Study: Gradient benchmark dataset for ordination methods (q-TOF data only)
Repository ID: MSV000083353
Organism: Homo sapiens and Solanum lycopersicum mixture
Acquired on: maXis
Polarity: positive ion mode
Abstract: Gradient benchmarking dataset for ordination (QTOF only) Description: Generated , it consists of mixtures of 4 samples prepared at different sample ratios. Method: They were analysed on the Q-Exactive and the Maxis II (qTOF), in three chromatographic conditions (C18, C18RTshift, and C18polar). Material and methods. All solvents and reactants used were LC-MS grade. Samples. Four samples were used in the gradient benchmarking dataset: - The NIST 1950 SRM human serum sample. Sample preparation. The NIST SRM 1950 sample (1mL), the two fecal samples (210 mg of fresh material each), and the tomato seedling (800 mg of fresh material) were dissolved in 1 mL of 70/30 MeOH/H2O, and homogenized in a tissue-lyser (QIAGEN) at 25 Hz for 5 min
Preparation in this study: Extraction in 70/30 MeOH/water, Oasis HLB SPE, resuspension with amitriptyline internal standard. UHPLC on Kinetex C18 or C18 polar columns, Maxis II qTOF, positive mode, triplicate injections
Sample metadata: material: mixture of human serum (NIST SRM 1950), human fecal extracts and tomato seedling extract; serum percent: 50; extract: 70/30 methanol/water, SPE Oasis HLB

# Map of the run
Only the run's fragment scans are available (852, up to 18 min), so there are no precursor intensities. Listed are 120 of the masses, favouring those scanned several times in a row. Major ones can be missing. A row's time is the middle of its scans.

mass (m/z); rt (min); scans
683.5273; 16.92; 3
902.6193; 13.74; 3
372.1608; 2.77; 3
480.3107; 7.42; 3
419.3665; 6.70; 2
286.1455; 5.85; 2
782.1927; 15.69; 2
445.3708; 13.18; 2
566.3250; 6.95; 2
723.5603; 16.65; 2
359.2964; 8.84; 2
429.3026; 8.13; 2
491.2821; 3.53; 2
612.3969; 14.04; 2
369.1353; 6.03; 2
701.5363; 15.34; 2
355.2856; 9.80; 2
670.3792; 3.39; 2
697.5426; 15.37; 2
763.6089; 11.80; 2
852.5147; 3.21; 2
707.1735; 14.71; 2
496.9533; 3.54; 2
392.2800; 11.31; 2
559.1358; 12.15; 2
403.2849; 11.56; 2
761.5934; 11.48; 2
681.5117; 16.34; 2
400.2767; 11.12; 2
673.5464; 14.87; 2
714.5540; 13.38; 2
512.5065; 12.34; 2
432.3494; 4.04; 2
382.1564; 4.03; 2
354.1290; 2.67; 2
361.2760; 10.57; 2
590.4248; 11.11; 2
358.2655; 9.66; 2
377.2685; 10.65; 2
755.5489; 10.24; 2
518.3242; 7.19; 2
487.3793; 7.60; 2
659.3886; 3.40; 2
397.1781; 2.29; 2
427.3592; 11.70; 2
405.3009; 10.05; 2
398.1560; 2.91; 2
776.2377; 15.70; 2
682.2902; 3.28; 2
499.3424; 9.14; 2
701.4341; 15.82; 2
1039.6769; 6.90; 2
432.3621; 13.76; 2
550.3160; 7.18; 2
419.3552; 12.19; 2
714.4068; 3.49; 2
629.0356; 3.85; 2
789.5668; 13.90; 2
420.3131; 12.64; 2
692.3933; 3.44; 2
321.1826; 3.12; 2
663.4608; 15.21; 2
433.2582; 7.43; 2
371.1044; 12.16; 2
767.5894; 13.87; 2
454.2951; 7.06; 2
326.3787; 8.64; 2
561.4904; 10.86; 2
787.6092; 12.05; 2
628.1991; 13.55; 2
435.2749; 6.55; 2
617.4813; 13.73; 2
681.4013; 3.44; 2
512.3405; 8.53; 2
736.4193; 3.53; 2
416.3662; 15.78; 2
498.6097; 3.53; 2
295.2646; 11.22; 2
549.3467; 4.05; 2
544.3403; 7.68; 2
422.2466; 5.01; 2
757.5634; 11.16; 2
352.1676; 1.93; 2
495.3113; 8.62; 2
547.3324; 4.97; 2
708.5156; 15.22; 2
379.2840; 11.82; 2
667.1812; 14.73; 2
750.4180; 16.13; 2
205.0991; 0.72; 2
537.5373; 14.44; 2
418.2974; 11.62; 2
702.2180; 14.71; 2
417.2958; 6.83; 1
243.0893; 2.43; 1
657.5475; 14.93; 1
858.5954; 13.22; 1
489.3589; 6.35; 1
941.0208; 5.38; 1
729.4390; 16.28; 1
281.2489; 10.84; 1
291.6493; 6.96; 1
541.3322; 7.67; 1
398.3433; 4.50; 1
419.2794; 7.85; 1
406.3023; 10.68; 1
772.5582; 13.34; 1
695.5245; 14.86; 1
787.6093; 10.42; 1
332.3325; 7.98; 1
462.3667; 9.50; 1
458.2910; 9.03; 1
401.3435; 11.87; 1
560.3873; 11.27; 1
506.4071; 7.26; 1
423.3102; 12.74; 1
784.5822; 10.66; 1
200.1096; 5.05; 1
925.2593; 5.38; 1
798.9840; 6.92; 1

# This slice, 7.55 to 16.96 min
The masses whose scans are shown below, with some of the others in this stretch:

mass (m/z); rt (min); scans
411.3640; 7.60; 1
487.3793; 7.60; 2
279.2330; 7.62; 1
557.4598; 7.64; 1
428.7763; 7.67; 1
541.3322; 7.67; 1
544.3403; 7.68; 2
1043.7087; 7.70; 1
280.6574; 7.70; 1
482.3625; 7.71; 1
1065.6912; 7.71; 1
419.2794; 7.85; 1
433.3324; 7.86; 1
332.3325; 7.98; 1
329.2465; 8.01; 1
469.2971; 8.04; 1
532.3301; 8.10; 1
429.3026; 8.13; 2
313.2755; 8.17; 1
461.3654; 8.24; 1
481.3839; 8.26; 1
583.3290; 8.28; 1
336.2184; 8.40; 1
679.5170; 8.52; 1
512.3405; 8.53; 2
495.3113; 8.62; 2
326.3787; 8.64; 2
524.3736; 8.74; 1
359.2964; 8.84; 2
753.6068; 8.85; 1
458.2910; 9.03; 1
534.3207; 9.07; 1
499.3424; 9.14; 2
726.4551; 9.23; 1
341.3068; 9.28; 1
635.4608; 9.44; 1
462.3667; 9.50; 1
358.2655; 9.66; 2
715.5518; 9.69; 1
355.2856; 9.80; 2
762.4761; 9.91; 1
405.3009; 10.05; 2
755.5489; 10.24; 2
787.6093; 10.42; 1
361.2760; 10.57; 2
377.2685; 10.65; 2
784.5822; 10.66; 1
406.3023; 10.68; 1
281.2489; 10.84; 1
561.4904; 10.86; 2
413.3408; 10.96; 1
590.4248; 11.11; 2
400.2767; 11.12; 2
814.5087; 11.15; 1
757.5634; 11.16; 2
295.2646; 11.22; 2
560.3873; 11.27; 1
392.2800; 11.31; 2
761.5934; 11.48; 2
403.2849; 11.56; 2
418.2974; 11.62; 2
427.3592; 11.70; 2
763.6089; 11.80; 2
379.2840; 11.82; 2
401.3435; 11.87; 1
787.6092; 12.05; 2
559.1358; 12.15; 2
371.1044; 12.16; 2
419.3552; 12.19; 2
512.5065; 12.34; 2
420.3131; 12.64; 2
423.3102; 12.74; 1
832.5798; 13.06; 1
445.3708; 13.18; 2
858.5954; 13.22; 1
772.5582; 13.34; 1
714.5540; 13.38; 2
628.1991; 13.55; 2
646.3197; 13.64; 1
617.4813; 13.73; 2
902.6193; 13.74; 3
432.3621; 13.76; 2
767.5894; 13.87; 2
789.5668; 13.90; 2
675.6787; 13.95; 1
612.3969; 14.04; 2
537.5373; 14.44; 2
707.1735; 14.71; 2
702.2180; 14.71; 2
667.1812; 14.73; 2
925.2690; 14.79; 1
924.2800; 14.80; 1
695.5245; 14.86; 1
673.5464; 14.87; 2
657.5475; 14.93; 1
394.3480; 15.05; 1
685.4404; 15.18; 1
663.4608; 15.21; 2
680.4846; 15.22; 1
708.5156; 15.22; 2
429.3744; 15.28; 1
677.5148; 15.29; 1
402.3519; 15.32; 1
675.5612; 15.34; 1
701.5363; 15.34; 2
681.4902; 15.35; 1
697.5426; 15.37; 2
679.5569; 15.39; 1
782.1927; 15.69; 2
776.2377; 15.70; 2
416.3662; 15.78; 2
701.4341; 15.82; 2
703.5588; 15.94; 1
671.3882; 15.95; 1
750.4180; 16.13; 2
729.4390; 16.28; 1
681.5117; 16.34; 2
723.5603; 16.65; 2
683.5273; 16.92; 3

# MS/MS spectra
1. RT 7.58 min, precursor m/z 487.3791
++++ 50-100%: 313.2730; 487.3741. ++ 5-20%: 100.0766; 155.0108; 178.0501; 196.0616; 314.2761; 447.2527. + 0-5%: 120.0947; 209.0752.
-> Likely formula C29H52O4 ([M+Na]+, ion C29H52NaO4+). This ion alone may not settle the call.
Fragment ions:
  m/z 487.3741 C29H52NaO4+ precursor
  m/z 313.2730 C19H37O3+

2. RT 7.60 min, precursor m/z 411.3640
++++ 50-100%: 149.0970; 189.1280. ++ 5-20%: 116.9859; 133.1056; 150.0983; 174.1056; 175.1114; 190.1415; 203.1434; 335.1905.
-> Tentative composition C29H47O+. This ion alone may not settle the call.
Fragment ions:
  m/z 203.1434 C14H19O+
  m/z 189.1280 C13H17O+
  m/z 175.1114 C12H15O+
  m/z 149.0970 C10H13O+

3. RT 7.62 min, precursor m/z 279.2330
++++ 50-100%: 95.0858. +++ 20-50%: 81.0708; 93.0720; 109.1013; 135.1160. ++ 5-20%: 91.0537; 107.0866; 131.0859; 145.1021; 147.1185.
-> Probably FA 18:3, C18H30O2, as [M+H]+.
Fragment ions:
  m/z 145.1021 C11H13+
  m/z 135.1160 C10H15+
  m/z 131.0859 C10H11+
  m/z 109.1013 C8H13+
  m/z 107.0866 C8H11+
  m/z 95.0858 C7H11+
  m/z 91.0537 C7H7+
  m/z 81.0708 C6H9+

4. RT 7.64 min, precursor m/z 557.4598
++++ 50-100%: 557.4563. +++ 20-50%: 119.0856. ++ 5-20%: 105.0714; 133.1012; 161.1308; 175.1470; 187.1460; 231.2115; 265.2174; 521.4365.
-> Elutes with scan 3, and the two masses fit one molecule, C18H30O2, as [M+H]+ there and [2M+H]+ here. So this ion is probably C36H61O4+.
Fragment ions:
  m/z 557.4563 C36H61O4+ precursor
  m/z 521.4365 C36H57O2+
  m/z 265.2174 C17H29O2+
  m/z 231.2115 C17H27+
  m/z 133.1012 C10H13+
  m/z 119.0856 C9H11+

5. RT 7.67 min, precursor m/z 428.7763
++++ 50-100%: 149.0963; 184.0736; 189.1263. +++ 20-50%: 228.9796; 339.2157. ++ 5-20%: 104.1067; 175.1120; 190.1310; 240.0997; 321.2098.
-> By mass alone: 104.1067 C5H14NO+. Possible markers: 104.1067 (choline).

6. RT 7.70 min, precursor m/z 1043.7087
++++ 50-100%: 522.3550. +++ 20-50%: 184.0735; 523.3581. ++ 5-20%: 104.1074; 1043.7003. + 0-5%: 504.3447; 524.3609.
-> Composition C52H105N2O14P2+; not identified further. Some main peaks are unassigned, so the spectrum may be mixed.

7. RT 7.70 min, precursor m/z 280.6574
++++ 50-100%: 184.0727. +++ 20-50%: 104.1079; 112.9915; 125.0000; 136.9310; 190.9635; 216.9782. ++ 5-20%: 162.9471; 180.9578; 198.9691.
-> Likely inorganic or metal-containing ion. This scan alone may not settle the call.

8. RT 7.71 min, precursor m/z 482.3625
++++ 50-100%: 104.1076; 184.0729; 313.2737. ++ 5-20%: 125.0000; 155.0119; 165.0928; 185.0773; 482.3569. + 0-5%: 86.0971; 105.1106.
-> Tentatively the lipid PC O-16:0 (C24H52NO6P, [M+H]+).
Fragment ions:
  m/z 482.3569 C24H53NO6P+ precursor
  m/z 313.2737 C19H37O3+
  m/z 184.0729 C5H15NO4P+
  m/z 125.0000 C2H6O4P+
  m/z 104.1076 C5H14NO+
  m/z 86.0971 C5H12N+

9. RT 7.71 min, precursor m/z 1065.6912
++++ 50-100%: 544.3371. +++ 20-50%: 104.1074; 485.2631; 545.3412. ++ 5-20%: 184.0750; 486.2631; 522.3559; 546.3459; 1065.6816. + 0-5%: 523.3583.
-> Composition C52H104N2NaO14P2+; not identified further. Some main peaks are unassigned, so the spectrum may be mixed.

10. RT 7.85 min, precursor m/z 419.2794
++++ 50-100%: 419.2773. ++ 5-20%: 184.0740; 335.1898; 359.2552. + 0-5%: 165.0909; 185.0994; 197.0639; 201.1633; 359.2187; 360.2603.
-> Mass differences fit C2H4O2 to 359.2552.

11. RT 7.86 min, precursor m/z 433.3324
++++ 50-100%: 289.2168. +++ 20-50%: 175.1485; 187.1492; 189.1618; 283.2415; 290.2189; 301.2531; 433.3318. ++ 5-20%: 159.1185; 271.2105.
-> Likely formula C27H44O4 ([M+H]+, ion C27H45O4+). This scan alone may not settle the call.
Structure candidates for C27H44O4 [M+H]+, most likely first:
  Gitogenin, CC1CCC2(OC1)OC1CC3C4CCC5CC(O)C(O)CC5(C)C4CCC3(C)C1C2C (28%)
  Rockogenin, CC1CCC2(OC1)OC1CC3C4CCC5CC(O)CCC5(C)C4CC(O)C3(C)C1C2C (5%)
  Chlorogenin, CC1CCC2(OC1)OC1CC3C4CC(O)C5CC(O)CCC5(C)C4CCC3(C)C1C2C (4%)
  5beta-spirostan-1beta,3alpha-diol, CC1CCC2(OC1)OC1CC3C4CCC5CC(O)CC(O)C5(C)C4CCC3(C)C1C2C (3%)
  something else (60%)
Fragment ions:
  m/z 433.3318 C27H45O4+ precursor
  m/z 301.2531 C21H33O+
  m/z 289.2168 C19H29O2+
  m/z 283.2415 C21H31+
  m/z 187.1492 C14H19+
  m/z 175.1485 C13H19+

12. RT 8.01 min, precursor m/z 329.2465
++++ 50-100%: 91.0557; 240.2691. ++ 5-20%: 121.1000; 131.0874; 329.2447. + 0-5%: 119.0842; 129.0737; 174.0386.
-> Tentative composition C20H34NaO2+. This ion alone may not settle the call. Some main peaks are unassigned, so the spectrum may be mixed.

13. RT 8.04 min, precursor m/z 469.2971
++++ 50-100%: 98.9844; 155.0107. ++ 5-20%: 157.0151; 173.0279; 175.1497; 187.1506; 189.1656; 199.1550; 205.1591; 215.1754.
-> Tentative composition C22H46O8P+. This scan alone may not settle the call.
Fragment ions:
  m/z 205.1591 C14H21O+
  m/z 155.0107 C3H8O5P+
  m/z 98.9844 H4O4P+

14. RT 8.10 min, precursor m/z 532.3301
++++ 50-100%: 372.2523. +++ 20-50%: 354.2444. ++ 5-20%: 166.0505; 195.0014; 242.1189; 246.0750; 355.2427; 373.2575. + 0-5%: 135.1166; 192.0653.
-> Tentative composition C28H47NNaO7+. This scan alone may not settle the call.
Fragment ions:
  m/z 242.1189 C15H16NO2+
  m/z 192.0653 C10H10NO3+
  m/z 166.0505 C8H8NO3+
  m/z 135.1166 C10H15+

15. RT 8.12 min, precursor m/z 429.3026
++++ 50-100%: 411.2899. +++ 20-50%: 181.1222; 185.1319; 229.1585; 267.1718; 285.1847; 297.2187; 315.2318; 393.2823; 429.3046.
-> Composition C27H41O4+; not identified further. This scan alone may not settle the call.
Fragment ions:
  m/z 429.3046 C27H41O4+ precursor
  m/z 411.2899 C27H39O3+
  m/z 315.2318 C21H31O2+
  m/z 285.1847 C19H25O2+
  m/z 229.1585 C16H21O+
  m/z 185.1319 C14H17+
  m/z 181.1222 C11H17O2+

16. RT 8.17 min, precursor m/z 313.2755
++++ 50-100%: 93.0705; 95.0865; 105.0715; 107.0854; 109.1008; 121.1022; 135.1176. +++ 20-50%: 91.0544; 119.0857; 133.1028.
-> Likely formula C19H36O3 ([M+H]+, ion C19H37O3+).
Fragment ions:
  m/z 135.1176 C10H15+
  m/z 121.1022 C9H13+
  m/z 119.0857 C9H11+
  m/z 109.1008 C8H13+
  m/z 107.0854 C8H11+
  m/z 95.0865 C7H11+
  m/z 93.0705 C7H9+
  m/z 91.0544 C7H7+

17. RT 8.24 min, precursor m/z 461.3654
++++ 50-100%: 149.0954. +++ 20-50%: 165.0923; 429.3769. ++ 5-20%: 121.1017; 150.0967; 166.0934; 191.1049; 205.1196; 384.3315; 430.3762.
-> Tentative composition C29H49O4+. This scan alone may not settle the call.

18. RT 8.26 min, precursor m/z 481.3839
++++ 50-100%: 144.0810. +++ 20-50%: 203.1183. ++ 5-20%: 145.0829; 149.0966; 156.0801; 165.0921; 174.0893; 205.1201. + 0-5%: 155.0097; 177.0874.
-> Tentative composition C31H49N2O2+.
Fragment ions:
  m/z 203.1183 C12H15N2O+
  m/z 165.0921 C10H13O2+
  m/z 156.0801 C11H10N+
  m/z 149.0966 C10H13O+
  m/z 144.0810 C10H10N+

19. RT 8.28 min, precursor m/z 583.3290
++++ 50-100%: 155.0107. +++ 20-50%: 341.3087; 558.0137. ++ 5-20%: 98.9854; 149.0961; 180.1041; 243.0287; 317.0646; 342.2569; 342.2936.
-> Probably LPI 18:0, C27H53O12P, as [M+H-H2O]+. This scan alone may not settle the call.
Fragment ions:
  m/z 243.0287 C13H7O5+
  m/z 155.0107 C3H8O5P+
  m/z 149.0961 C10H13O+

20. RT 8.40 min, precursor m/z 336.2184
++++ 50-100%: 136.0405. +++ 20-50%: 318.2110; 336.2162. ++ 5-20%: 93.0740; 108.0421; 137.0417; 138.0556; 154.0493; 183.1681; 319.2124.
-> [M+H]+ of C19H29NO4; a weak lead is 5-(dodecanoylamino)-2-hydroxybenzoic acid, CCCCCCCCCCCC(=O)Nc1ccc(O)c(C(=O)O)c1 or something close to it. This scan alone may not settle the call.
Fragment ions:
  m/z 336.2162 C19H30NO4+ precursor
  m/z 154.0493 C7H8NO3+
  m/z 138.0556 C7H8NO2+
  m/z 136.0405 C7H6NO2+

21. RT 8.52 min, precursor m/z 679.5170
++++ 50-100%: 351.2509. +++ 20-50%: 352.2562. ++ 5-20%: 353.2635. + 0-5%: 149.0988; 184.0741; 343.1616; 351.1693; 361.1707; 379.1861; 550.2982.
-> Tentative composition C38H72NaO8+. This ion alone may not settle the call.

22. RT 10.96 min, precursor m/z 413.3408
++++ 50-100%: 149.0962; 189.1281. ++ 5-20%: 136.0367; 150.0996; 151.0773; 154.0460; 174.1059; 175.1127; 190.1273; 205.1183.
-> Ranked ion formulas (unconfirmed): C23H45N2O4+, score 0.20. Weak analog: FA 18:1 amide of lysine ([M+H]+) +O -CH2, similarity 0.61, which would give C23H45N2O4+.

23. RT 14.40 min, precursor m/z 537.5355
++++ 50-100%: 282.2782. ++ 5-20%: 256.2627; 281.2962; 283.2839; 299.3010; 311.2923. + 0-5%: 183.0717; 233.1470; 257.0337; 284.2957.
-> [M+H]+ of C34H68N2O2; a weak lead is N-[2-(hexadecanoylamino)ethyl]hexadecanamide, CCCCCCCCCCCCCCCC(=O)NCCNC(=O)CCCCCCCCCCCCCCC or something close to it. Class: Fatty Acyls.
Structure candidates for C34H68N2O2 [M+H]+, most likely first:
  N-[2-(hexadecanoylamino)ethyl]hexadecanamide, CCCCCCCCCCCCCCCC(=O)NCCNC(=O)CCCCCCCCCCCCCCC (39%)
  something else (61%)
Fragment ions:
  m/z 282.2782 C18H36NO+
  m/z 281.2962 C18H37N2+
  m/z 256.2627 C16H34NO+

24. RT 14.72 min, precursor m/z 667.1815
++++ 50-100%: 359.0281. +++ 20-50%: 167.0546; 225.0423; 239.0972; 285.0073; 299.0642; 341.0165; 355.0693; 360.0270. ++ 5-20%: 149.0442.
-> Likely siloxane background ion.

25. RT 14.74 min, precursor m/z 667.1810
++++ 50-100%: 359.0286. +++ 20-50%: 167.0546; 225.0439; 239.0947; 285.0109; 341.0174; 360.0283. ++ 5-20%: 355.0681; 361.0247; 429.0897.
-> Likely siloxane background ion.

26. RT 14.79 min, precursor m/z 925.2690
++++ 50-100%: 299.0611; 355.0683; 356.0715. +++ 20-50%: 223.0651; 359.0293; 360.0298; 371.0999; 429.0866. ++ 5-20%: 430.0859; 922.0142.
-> Likely siloxane background ion.

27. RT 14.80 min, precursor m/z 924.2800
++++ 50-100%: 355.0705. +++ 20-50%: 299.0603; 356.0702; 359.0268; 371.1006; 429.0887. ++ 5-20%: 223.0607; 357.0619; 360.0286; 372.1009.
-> Likely siloxane background ion.

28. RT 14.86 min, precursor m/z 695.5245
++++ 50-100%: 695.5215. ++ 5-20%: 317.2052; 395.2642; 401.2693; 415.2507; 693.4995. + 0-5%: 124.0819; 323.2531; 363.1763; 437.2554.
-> Composition C42H72NaO6+; not identified further. This ion alone may not settle the call.

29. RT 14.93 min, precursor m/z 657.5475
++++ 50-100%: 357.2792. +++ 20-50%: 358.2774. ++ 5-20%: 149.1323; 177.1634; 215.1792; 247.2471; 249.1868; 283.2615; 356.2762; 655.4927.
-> Likely formula C42H72O5 ([M+H]+, ion C42H73O5+). This scan alone may not settle the call.
Structure candidates for C42H72O5 [M+H]+, most likely first:
  CCCCCCCCC=CCCCCCCCC(=O)OC1CCC2(C)C(CCC3C2CC(O)C2(C)C(C(C)CCC(=O)O)CCC32)C1 (13%)
  CCCCCCCCC=CCCCCCCCC(=O)OC1CCC2(C)C(C1)CC(O)C1C2CCC2(C)C(C(C)CCC(=O)O)CCC12 (in silico) (9%)
  CCCCCCCCC=CCCCCCCCC(=O)OC1CC2CC(O)CCC2(C)C2CCC3(C)C(C(C)CCC(=O)O)CCC3C12 (4%)
  something else (74%)
Fragment ions:
  m/z 357.2792 C24H37O2+
  m/z 283.2615 C18H35O2+
  m/z 215.1792 C16H23+
  m/z 177.1634 C13H21+
  m/z 149.1323 C11H17+

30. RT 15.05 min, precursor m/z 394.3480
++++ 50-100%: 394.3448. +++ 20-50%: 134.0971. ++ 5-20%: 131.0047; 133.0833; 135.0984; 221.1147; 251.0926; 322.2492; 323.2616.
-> Likely DODPA, CC(C)(C)CC(C)(C)c1ccc(Nc2ccc(C(C)(C)CC(C)(C)C)cc2)cc1 (C28H43N, [M+H]+). Class: Benzene and substituted derivatives. This scan alone may not settle the call.
Structure candidates for C28H43N [M+H]+, most likely first:
  DODPA, CC(C)(C)CC(C)(C)c1ccc(Nc2ccc(C(C)(C)CC(C)(C)C)cc2)cc1 (75%)
  CCC(C)CC(C)(C)c1ccc(Nc2ccc(C(C)(C)CC(C)(C)C)cc2)cc1 (3%)
  something else (22%)
Fragment ions:
  m/z 394.3448 C28H44N+ precursor
  m/z 323.2616 C23H33N+•
  m/z 134.0971 C9H12N+

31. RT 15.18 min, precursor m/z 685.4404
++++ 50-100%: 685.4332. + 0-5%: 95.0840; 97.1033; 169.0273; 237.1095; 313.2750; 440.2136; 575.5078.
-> Composition C42H63NaO4P+; not identified further. This ion alone may not settle the call.

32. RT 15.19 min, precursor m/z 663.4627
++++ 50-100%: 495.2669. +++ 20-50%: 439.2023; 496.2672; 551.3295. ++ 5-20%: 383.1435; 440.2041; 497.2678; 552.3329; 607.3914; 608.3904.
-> Likely Tris(2,4-di-tert-butylphenyl)phosphate, CC(C)(C)c1ccc(OP(=O)(Oc2ccc(C(C)(C)C)cc2C(C)(C)C)Oc2ccc(C(C)(C)C)cc2C(C)(C)C)c(C(C)(C)C)c1 (C42H63O4P, [M+H]+). Class: Organic phosphoric acids and derivatives.
Structure candidates for C42H63O4P [M+H]+, most likely first:
  Tris(2,4-di-tert-butylphenyl)phosphate, CC(C)(C)c1ccc(OP(=O)(Oc2ccc(C(C)(C)C)cc2C(C)(C)C)Oc2ccc(C(C)(C)C)cc2C(C)(C)C)c(C(C)(C)C)c1 (84%)
  something else (16%)
Fragment ions:
  m/z 607.3914 C38H56O4P+
  m/z 551.3295 C34H48O4P+
  m/z 495.2669 C30H40O4P+
  m/z 439.2023 C26H32O4P+
  m/z 383.1435 C22H24O4P+

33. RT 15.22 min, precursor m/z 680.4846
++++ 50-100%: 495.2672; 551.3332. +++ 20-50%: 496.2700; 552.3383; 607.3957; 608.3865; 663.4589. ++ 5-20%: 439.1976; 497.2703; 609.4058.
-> Appears at about the same time as scan 32, and together they fit one molecule, C42H63O4P, as [M+H]+ there and [M+NH4]+ here. That would make the ion C42H67NO4P+.
Fragment ions:
  m/z 609.4058 C38H58O4P+
  m/z 608.3865 C37H55NO4P+
  m/z 607.3957 C38H56O4P+
  m/z 552.3383 C34H49O4P+•
  m/z 495.2672 C30H40O4P+

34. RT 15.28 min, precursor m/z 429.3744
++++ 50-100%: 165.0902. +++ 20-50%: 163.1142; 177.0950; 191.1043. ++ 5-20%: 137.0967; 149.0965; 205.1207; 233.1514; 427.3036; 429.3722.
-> Composition C29H49O2+; not identified further. This scan alone may not settle the call.

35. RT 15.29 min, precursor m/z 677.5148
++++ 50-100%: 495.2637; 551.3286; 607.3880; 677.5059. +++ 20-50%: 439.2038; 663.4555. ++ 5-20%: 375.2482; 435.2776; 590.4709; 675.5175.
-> Composition C37H70N2NaO7+; not identified further. This ion alone may not settle the call. Some main peaks are unassigned, so the spectrum may be mixed.

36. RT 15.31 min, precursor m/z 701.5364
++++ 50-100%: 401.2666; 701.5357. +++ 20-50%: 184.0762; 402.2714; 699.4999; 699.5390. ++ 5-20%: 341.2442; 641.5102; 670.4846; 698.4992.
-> Mass differences fit C2H4O2 to 641.5102.

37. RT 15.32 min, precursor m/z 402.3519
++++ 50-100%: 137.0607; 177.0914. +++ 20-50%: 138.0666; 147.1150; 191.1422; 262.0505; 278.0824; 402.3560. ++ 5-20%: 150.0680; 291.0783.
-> By mass alone: 137.0607 C8H9O2+. Ranked ion formulas (unconfirmed): C23H49NO2P+, score 0.12.

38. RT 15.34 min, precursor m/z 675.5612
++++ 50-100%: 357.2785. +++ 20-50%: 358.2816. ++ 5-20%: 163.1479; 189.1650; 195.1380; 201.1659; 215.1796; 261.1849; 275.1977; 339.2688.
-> Likely formula C42H74O6 ([M+H]+, ion C42H75O6+). Class: Steroids and steroid derivatives.
Structure candidates for C42H74O6 [M+H]+, most likely first:
  CCCCCCC(O)CCCCCCCCCCC(=O)OC1CCC2(C)C(CCC3C2CC(O)C2(C)C(C(C)CCC(=O)O)CCC32)C1 (in silico) (8%)
  CCCCCCC(O)CCCCCCCCCCC(=O)OC1CCC2(C)C(C1)CC(O)C1C2CCC2(C)C(C(C)CCC(=O)O)CCC12 (in silico) (6%)
  something else (86%)
Fragment ions:
  m/z 357.2785 C24H37O2+
  m/z 339.2688 C24H35O+
  m/z 261.1849 C17H25O2+
  m/z 215.1796 C16H23+
  m/z 195.1380 C12H19O2+
  m/z 189.1650 C14H21+
  m/z 163.1479 C12H19+

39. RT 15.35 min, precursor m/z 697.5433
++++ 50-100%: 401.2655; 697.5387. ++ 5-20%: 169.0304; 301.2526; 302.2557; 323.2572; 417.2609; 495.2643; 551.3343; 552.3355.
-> Appears at about the same time as scan 38, and the two masses fit one molecule, C42H74O6, as [M+H]+ there and [M+Na]+ here. The ion is then C42H74NaO6+.
Fragment ions:
  m/z 697.5387 C42H74NaO6+ precursor
  m/z 401.2655 C23H38NaO4+
  m/z 301.2526 C21H33O+

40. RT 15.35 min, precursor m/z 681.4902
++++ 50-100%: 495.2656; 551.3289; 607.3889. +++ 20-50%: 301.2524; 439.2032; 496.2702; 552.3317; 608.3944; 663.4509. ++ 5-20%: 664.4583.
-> Likely Tris(2,4-di-tert-butylphenyl)phosphate, CC(C)(C)c1ccc(OP(=O)(Oc2ccc(C(C)(C)C)cc2C(C)(C)C)Oc2ccc(C(C)(C)C)cc2C(C)(C)C)c(C(C)(C)C)c1 (C42H63O4P, [M+NH4]+). The selected precursor is its M+1 isotope peak.

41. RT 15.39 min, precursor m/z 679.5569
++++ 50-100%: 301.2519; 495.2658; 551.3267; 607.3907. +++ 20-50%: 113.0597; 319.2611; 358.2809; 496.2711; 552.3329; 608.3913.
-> No annotation.

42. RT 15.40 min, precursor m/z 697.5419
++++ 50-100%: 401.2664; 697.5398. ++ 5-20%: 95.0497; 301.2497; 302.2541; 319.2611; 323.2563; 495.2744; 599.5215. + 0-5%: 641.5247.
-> Appears at about the same time as scan 38, and the two masses fit one molecule, C42H74O6, as [M+H]+ there and [M+Na]+ here. The ion is then C42H74NaO6+.
Fragment ions:
  m/z 697.5398 C42H74NaO6+ precursor
  m/z 599.5215 C36H71O6+
  m/z 301.2497 C19H34NaO+
  m/z 95.0497 C6H7O+

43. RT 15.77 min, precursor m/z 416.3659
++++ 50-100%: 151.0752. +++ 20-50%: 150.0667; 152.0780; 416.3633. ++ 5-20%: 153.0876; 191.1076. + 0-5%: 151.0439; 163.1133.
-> Ranked ion formulas (unconfirmed): C26H46N3O+, score 0.17.

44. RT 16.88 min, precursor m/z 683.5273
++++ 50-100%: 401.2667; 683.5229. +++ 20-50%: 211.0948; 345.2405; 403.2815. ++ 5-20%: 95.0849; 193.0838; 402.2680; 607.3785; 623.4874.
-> Tentative composition C41H72NaO6+.
Fragment ions:
  m/z 683.5229 C41H72NaO6+ precursor
  m/z 403.2815 C23H40NaO4+
  m/z 211.0948 C9H16NaO4+
  m/z 193.0838 C9H14NaO3+
  m/z 95.0849 C7H11+

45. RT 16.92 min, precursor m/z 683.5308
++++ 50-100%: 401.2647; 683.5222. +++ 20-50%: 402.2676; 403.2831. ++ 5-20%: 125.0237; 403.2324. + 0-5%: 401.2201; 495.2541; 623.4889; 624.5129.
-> Tentative composition C41H72NaO6+. This scan alone may not settle the call.
Fragment ions:
  m/z 683.5222 C41H72NaO6+ precursor
  m/z 401.2647 C23H38NaO4+
  m/z 125.0237 C6H5O3+

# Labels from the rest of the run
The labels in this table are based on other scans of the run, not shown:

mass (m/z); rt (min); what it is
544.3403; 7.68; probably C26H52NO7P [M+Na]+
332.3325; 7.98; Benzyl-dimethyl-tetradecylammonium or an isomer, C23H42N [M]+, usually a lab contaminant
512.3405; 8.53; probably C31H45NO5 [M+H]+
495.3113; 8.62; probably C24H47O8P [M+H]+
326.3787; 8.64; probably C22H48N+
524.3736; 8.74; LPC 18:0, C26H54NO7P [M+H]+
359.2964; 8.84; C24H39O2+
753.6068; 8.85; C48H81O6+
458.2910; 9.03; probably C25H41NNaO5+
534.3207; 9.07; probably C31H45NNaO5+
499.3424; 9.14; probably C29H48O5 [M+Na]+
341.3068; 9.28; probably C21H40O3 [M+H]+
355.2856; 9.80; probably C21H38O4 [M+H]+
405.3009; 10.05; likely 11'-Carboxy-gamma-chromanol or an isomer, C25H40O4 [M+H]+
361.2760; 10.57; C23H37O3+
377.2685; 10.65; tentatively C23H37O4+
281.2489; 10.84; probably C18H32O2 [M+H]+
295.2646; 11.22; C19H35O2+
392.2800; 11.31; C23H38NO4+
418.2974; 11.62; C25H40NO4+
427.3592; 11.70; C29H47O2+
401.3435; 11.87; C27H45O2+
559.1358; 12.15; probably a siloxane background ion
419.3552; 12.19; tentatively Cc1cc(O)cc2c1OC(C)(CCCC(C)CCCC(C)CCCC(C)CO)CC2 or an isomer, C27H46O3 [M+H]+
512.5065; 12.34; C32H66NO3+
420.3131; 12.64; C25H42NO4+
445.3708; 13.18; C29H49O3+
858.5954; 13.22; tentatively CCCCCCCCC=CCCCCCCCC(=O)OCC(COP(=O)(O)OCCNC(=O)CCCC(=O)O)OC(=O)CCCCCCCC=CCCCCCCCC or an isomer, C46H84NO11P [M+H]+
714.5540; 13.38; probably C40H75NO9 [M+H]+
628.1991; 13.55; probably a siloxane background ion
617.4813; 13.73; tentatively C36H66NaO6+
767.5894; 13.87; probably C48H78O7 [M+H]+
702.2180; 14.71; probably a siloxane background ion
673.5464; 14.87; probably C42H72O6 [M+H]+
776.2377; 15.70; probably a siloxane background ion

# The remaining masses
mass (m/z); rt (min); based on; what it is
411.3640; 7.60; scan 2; tentatively C29H47O+
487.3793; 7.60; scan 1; probably C29H52O4 [M+Na]+
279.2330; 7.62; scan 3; likely FA 18:3, C18H30O2 [M+H]+
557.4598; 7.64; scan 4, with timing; probably [2M+H]+ of the molecule that gives 279.2330 (likely FA 18:3)
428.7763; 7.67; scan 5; not assigned
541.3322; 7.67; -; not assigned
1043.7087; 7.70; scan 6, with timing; probably [2M+H]+ of the molecule that gives 544.3403 (C26H52NO7P)
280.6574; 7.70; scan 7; probably an inorganic or metal-containing ion
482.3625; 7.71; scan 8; tentatively PC O-16:0, C24H52NO6P [M+H]+
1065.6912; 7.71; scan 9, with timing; probably [2M+Na]+ of the molecule that gives 544.3403 (C26H52NO7P)
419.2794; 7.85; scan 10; not assigned
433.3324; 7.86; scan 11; probably C27H44O4 [M+H]+
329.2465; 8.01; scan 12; tentatively C20H34NaO2+ (the spectrum may be mixed)
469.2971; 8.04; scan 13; tentatively C22H46O8P+
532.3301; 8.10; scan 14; tentatively C28H47NNaO7+
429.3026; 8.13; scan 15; probably C27H41O4+
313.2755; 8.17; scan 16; probably C19H36O3 [M+H]+
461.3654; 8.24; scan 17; tentatively C29H49O4+
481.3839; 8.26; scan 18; tentatively C31H49N2O2+
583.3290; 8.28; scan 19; likely LPI 18:0, C27H53O12P [M+H-H2O]+
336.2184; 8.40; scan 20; tentatively 5-(dodecanoylamino)-2-hydroxybenzoic acid or an isomer, C19H29NO4 [M+H]+
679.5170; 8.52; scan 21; tentatively C38H72NaO8+
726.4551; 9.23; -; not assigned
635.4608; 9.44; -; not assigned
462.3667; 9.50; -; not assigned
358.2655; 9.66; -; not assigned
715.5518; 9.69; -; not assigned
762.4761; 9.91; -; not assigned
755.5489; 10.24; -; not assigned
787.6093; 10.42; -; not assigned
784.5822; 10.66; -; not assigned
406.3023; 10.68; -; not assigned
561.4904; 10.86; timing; probably [2M+H]+ of the molecule that gives 281.2489 (C18H32O2)
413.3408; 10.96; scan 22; not assigned
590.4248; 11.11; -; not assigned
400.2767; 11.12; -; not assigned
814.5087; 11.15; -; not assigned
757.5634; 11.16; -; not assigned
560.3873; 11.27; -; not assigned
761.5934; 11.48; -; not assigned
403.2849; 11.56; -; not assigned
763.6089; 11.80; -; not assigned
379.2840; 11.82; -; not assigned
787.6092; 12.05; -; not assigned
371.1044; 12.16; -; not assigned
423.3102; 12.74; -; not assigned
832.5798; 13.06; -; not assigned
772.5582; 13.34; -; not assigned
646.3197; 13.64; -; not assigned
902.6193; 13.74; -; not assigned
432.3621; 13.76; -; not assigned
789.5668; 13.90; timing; probably [M+Na]+ of the molecule that gives 767.5894 (C48H78O7)
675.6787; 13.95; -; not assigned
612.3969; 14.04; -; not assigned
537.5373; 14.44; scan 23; tentatively N-[2-(hexadecanoylamino)ethyl]hexadecanamide or an isomer, C34H68N2O2 [M+H]+, usually a lab contaminant
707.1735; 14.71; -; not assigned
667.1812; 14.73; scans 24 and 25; probably a siloxane background ion
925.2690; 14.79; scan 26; probably a siloxane background ion
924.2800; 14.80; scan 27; probably a siloxane background ion
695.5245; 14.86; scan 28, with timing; probably [M+Na]+ of the molecule that gives 673.5464 (C42H72O6)
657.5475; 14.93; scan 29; probably C42H72O5 [M+H]+
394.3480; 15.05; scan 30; likely DODPA, C28H43N [M+H]+, usually a lab contaminant
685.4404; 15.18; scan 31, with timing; probably [M+Na]+ of the molecule that gives 663.4608 (likely Tris(2,4-di-tert-butylphenyl)phosphate), usually a lab contaminant
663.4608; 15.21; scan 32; likely Tris(2,4-di-tert-butylphenyl)phosphate, C42H63O4P [M+H]+, usually a lab contaminant
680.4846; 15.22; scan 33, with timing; probably [M+NH4]+ of the molecule that gives 663.4608 (likely Tris(2,4-di-tert-butylphenyl)phosphate), usually a lab contaminant
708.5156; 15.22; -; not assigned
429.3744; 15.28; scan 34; probably C29H49O2+
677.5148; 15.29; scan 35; probably C37H70N2NaO7+ (the spectrum may be mixed)
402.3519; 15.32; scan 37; not assigned
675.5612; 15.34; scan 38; probably C42H74O6 [M+H]+
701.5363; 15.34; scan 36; not assigned
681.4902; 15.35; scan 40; perhaps an isotope peak of C42H67NO4P+
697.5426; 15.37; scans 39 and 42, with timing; probably [M+Na]+ of the molecule that gives 675.5612 (C42H74O6)
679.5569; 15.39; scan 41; not assigned
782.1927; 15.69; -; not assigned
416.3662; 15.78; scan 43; not assigned
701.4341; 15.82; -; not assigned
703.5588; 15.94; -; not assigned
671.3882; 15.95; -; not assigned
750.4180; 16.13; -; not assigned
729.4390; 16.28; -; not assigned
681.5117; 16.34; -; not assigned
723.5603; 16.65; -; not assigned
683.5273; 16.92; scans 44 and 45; tentatively C41H72NaO6+

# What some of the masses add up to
- At 7.62 min, 2 masses probably come from one molecule, likely FA 18:3 (C18H30O2): 279.2330 [M+H]+ and 557.4598 [2M+H]+.
- At 7.68 min, 3 masses probably come from one molecule, C26H52NO7P: 544.3403 [M+Na]+, 1043.7087 [2M+H]+ and 1065.6912 [2M+Na]+.
- At 10.84 min, 2 masses probably come from one molecule, C18H32O2: 281.2489 [M+H]+ and 561.4904 [2M+H]+.
- At 13.87 min, 2 masses probably come from one molecule, C48H78O7: 767.5894 [M+H]+ and 789.5668 [M+Na]+.
- At 14.87 min, 2 masses probably come from one molecule, C42H72O6: 673.5464 [M+H]+ and 695.5245 [M+Na]+.
- At 15.21 min, 3 masses probably come from one molecule, likely Tris(2,4-di-tert-butylphenyl)phosphate (C42H63O4P), usually a lab contaminant: 663.4608 [M+H]+, 685.4404 [M+Na]+ and 680.4846 [M+NH4]+.
- At 15.34 min, 2 masses probably come from one molecule, C42H74O6: 675.5612 [M+H]+ and 697.5426 [M+Na]+.